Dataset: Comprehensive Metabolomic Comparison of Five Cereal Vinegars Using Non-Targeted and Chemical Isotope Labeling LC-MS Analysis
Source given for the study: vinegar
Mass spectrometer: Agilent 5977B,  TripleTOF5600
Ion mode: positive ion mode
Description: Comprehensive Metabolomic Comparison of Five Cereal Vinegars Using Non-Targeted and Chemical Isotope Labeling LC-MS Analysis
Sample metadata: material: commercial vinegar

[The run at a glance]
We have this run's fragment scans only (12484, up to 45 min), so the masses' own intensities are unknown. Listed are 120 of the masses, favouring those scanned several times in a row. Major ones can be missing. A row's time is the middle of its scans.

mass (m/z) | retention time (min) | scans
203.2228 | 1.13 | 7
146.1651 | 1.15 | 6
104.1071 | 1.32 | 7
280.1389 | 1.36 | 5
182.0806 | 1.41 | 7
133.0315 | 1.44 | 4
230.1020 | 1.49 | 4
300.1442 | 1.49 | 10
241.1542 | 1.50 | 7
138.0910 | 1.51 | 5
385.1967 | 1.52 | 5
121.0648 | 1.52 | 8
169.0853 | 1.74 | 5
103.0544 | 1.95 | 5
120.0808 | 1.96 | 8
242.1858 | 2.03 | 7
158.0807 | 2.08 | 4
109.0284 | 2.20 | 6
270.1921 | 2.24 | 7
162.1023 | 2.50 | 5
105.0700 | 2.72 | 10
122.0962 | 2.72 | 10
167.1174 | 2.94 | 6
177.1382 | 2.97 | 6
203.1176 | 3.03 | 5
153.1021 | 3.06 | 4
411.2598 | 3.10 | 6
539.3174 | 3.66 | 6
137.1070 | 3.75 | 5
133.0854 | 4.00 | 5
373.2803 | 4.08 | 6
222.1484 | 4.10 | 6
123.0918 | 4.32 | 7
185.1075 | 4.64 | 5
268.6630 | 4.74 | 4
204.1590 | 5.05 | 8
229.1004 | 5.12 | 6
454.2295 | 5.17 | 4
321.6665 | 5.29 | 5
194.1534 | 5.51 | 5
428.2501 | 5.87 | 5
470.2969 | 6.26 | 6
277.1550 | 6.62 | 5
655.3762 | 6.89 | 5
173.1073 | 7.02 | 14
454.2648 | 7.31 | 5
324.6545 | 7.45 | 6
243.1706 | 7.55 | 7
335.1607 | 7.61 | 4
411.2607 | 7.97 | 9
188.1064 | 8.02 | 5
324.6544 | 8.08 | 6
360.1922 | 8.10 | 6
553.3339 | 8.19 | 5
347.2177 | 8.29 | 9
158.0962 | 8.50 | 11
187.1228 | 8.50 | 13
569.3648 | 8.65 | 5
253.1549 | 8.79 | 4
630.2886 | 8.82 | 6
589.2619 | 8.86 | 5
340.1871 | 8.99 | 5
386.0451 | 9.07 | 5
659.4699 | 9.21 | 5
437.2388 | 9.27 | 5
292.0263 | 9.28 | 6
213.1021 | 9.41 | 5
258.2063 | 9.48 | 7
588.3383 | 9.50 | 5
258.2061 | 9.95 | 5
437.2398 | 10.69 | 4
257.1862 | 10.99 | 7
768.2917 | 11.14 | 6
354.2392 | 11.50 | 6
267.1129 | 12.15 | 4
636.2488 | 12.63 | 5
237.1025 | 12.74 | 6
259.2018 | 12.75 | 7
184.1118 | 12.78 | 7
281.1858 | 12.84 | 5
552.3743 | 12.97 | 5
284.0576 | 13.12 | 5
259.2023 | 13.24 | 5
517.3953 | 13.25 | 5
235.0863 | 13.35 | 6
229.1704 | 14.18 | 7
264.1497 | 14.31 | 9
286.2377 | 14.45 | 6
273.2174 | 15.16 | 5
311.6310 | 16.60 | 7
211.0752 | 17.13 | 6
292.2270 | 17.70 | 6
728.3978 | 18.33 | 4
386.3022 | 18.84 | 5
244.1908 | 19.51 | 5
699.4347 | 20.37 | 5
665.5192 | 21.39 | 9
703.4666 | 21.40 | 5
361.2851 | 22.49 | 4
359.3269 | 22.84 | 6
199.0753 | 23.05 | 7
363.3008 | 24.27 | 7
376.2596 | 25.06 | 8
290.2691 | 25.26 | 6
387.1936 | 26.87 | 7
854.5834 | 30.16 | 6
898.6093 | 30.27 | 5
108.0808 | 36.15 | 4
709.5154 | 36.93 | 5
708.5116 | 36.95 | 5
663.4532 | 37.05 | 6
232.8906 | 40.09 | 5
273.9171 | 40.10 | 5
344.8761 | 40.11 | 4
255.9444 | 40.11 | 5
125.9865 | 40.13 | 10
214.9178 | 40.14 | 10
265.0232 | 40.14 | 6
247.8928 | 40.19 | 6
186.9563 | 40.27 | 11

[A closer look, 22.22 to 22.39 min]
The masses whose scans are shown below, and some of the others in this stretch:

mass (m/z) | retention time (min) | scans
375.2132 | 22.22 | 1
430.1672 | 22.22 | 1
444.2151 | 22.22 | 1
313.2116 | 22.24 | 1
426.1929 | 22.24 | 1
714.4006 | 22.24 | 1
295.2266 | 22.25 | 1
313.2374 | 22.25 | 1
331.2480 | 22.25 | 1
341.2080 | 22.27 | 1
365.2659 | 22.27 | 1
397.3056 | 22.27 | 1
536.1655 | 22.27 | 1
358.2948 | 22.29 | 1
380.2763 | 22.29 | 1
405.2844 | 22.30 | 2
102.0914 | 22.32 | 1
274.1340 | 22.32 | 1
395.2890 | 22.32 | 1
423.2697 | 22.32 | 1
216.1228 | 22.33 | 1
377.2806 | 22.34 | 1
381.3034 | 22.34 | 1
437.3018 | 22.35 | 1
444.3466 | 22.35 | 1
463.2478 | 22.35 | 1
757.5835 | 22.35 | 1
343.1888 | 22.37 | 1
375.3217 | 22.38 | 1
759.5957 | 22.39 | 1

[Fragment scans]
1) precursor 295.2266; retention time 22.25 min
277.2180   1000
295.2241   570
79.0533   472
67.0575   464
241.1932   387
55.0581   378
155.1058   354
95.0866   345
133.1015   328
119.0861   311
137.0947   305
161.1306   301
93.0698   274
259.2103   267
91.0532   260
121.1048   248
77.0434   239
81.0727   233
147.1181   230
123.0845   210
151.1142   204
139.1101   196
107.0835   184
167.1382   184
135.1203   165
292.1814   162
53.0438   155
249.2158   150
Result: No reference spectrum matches. No formula scored well. By mass alone: 133.1015 C10H13+, 119.0861 C9H11+, 95.0866 C7H11+, 93.0698 C7H9+.

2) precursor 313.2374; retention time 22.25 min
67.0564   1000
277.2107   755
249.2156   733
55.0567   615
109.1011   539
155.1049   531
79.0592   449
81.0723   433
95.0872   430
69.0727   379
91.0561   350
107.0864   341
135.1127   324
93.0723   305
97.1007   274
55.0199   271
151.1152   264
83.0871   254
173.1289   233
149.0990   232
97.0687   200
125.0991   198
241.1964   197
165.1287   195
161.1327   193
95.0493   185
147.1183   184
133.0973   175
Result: Composition C18H33O4+; not identified further. Some main peaks are unassigned, so the spectrum may be mixed.

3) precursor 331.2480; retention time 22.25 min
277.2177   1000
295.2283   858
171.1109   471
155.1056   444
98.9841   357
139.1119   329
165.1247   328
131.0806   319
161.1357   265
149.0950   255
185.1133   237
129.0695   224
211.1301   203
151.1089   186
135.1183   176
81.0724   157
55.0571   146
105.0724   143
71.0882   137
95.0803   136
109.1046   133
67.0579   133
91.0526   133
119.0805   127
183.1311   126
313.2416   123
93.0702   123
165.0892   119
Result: Best ion formula, uncertain: C18H35O5+.

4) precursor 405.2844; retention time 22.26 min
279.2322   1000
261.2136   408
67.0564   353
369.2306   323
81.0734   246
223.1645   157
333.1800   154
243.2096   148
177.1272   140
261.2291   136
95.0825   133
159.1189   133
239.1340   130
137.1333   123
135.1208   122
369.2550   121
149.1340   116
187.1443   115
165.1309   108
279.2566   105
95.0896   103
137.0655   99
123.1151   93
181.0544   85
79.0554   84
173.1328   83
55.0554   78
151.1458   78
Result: Best ion formula, uncertain: C21H41O7+. Some main peaks are unassigned, so the spectrum may be mixed.

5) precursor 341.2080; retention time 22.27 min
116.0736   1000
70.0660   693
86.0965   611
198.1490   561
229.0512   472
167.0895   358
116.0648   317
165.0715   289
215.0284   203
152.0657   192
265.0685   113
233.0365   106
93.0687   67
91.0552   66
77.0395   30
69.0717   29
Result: Best ion formula, uncertain: C17H29N2O5+.

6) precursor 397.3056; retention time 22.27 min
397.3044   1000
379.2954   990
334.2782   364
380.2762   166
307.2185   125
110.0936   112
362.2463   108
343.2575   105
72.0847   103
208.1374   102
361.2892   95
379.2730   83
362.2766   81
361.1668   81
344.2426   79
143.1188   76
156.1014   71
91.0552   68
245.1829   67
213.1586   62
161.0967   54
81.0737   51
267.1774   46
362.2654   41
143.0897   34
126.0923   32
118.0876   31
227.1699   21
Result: Composition C22H41N2O4+; not identified further.
Annotated peaks: 91.0552: C7H7+; 143.1188: C7H15N2O+; 156.1014: C8H14NO2+; 161.0967: C11H13O+; 213.1586: C11H21N2O2+; 343.2575: C18H35N2O4+; 379.2954: C22H39N2O3+; 397.3044: C22H41N2O4+ (precursor)

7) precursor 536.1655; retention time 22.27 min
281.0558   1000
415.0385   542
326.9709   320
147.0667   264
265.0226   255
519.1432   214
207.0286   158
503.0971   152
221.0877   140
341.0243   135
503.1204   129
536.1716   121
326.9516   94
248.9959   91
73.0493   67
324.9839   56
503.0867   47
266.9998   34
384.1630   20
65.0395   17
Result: Reads as siloxane background ion.

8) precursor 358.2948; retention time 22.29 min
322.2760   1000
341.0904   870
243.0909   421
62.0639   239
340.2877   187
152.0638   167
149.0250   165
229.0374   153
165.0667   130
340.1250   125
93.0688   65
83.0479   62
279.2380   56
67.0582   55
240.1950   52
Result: Best ion formula, uncertain: C20H40NO4+. Some main peaks are unassigned, so the spectrum may be mixed.

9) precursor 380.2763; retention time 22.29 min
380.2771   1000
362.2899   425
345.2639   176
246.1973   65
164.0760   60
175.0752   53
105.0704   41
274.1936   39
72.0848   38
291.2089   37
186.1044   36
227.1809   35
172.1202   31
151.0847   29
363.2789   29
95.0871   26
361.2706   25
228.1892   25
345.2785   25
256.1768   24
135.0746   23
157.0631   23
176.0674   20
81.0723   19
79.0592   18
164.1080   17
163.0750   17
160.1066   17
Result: Best ion formula, uncertain: C20H39NNaO4+. This ion alone may not settle the call.

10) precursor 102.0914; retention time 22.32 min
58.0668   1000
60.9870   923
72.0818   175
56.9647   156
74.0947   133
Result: Best ion formula, uncertain: C5H12NO+. This spectrum alone may not be enough to confirm it. Some main peaks are unassigned, so the spectrum may be mixed.

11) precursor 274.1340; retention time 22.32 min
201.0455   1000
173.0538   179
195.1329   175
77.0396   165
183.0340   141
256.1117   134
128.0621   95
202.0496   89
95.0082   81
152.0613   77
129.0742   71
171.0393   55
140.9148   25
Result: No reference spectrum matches. Ranked ion formulas (unconfirmed): C18H16N3+, score 0.40. By mass alone: 77.0396 C6H5+.

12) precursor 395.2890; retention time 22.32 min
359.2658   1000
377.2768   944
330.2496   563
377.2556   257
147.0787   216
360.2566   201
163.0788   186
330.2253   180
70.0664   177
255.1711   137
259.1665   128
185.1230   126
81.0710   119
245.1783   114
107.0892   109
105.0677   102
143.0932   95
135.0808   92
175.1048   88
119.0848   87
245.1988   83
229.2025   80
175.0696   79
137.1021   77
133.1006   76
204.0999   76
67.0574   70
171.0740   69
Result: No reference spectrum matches. No formula scored well. By mass alone: 81.0710 C6H9+.

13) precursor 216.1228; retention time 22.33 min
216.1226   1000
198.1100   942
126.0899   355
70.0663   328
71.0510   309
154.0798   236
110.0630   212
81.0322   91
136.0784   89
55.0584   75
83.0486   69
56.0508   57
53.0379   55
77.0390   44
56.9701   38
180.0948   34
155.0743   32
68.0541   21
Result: Best ion formula, uncertain: C10H18NO4+. This spectrum alone may not be enough to confirm it.

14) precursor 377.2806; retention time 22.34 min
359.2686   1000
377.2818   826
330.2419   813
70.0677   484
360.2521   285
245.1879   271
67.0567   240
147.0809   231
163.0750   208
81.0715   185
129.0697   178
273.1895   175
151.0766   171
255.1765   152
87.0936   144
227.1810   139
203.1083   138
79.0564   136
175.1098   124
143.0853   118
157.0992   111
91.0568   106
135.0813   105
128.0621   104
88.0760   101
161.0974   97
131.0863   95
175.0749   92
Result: Best ion formula, uncertain: C22H37N2O3+. This spectrum alone may not be enough to confirm it.
Annotated peaks: 88.0760: C4H10NO+; 128.0621: C10H8+•; 129.0697: C10H9+; 131.0863: C10H11+; 135.0813: C9H11O+; 143.0853: C11H11+; 147.0809: C10H11O+; 151.0766: C9H11O2+; 161.0974: C11H13O+; 163.0750: C10H11O2+; 175.0749: C11H11O2+; 227.1810: C17H23+; 245.1879: C12H25N2O3+; 330.2419: C21H32NO2+; 359.2686: C22H35N2O2+; 360.2521: C22H34NO3+; 377.2818: C22H37N2O3+ (precursor)

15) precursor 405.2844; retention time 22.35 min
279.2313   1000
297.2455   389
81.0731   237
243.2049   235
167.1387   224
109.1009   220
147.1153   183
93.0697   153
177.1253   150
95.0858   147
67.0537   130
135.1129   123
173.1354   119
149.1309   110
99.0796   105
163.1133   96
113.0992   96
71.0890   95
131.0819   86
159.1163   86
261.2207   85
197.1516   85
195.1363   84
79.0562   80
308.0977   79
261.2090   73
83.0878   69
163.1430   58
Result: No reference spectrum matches. No formula scored well. By mass alone: 163.1430 C7H19N2O2+, 109.1009 C8H13+, 95.0858 C7H11+, 93.0697 C7H9+.

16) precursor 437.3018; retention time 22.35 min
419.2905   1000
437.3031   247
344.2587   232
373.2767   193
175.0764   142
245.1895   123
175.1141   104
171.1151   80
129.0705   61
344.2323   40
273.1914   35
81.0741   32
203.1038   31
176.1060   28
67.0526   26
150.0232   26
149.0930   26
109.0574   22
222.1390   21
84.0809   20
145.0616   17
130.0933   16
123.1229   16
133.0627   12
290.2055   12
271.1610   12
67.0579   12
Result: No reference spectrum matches. Ranked ion formulas (unconfirmed): C24H41N2O5+, score 0.64. The first would be C24H40N2O5 as [M+H]+. Assuming C24H41N2O5+: fragments: 419.2905 C24H39N2O4+, 344.2587 C22H34NO2+, 245.1895 C17H25O+, 175.0764 C11H11O2+, 129.0705 C10H9+. Precursor loses H2O to 419.2905.

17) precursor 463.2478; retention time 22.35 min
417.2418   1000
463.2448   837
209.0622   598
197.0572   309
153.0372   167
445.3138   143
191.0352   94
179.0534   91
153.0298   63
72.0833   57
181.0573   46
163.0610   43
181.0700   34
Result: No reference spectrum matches. Ranked ion formulas (unconfirmed): C21H39N2O7S+, score 0.18. Precursor loses CH2O2 to 417.2418.

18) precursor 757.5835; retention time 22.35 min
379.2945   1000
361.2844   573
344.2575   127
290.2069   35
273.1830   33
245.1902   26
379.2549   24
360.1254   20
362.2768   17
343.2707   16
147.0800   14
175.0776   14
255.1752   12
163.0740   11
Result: Best ion formula, uncertain: C44H77N4O6+.
Annotated peaks: 344.2575: C22H34NO2+; 361.2844: C22H37N2O2+

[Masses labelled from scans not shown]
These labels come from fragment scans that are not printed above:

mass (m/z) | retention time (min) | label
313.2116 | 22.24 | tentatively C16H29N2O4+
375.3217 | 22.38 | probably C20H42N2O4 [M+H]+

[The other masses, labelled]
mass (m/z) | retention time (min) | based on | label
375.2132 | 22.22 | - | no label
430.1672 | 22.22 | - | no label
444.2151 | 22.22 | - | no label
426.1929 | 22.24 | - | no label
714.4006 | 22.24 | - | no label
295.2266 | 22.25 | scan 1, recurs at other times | no label (perhaps background, or a peak's tail)
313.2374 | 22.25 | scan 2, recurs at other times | probably C18H33O4+ (the spectrum may be mixed) (perhaps background, or a peak's tail)
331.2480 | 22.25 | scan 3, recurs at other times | tentatively C18H35O5+ (perhaps background, or a peak's tail)
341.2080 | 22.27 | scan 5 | tentatively C17H29N2O5+
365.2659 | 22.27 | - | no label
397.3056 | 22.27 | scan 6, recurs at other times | C22H41N2O4+ (perhaps background, or a peak's tail)
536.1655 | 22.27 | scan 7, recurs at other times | probably a siloxane background ion (perhaps background, or a peak's tail)
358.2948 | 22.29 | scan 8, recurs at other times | tentatively C20H40NO4+ (the spectrum may be mixed) (perhaps background, or a peak's tail)
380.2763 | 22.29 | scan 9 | tentatively C20H39NNaO4+
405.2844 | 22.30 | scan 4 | tentatively C21H41O7+ (the spectrum may be mixed)
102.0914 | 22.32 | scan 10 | tentatively C5H12NO+ (the spectrum may be mixed)
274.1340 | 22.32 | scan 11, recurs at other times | no label (perhaps background, or a peak's tail)
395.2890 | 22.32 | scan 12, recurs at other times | no label (perhaps background, or a peak's tail)
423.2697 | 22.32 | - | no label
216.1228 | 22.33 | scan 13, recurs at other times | tentatively C10H18NO4+ (perhaps background, or a peak's tail)
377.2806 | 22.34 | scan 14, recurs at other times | tentatively C22H37N2O3+ (perhaps background, or a peak's tail)
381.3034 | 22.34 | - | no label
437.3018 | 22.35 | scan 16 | no label
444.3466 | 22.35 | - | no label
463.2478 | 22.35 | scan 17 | no label
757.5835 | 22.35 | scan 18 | tentatively C44H77N4O6+
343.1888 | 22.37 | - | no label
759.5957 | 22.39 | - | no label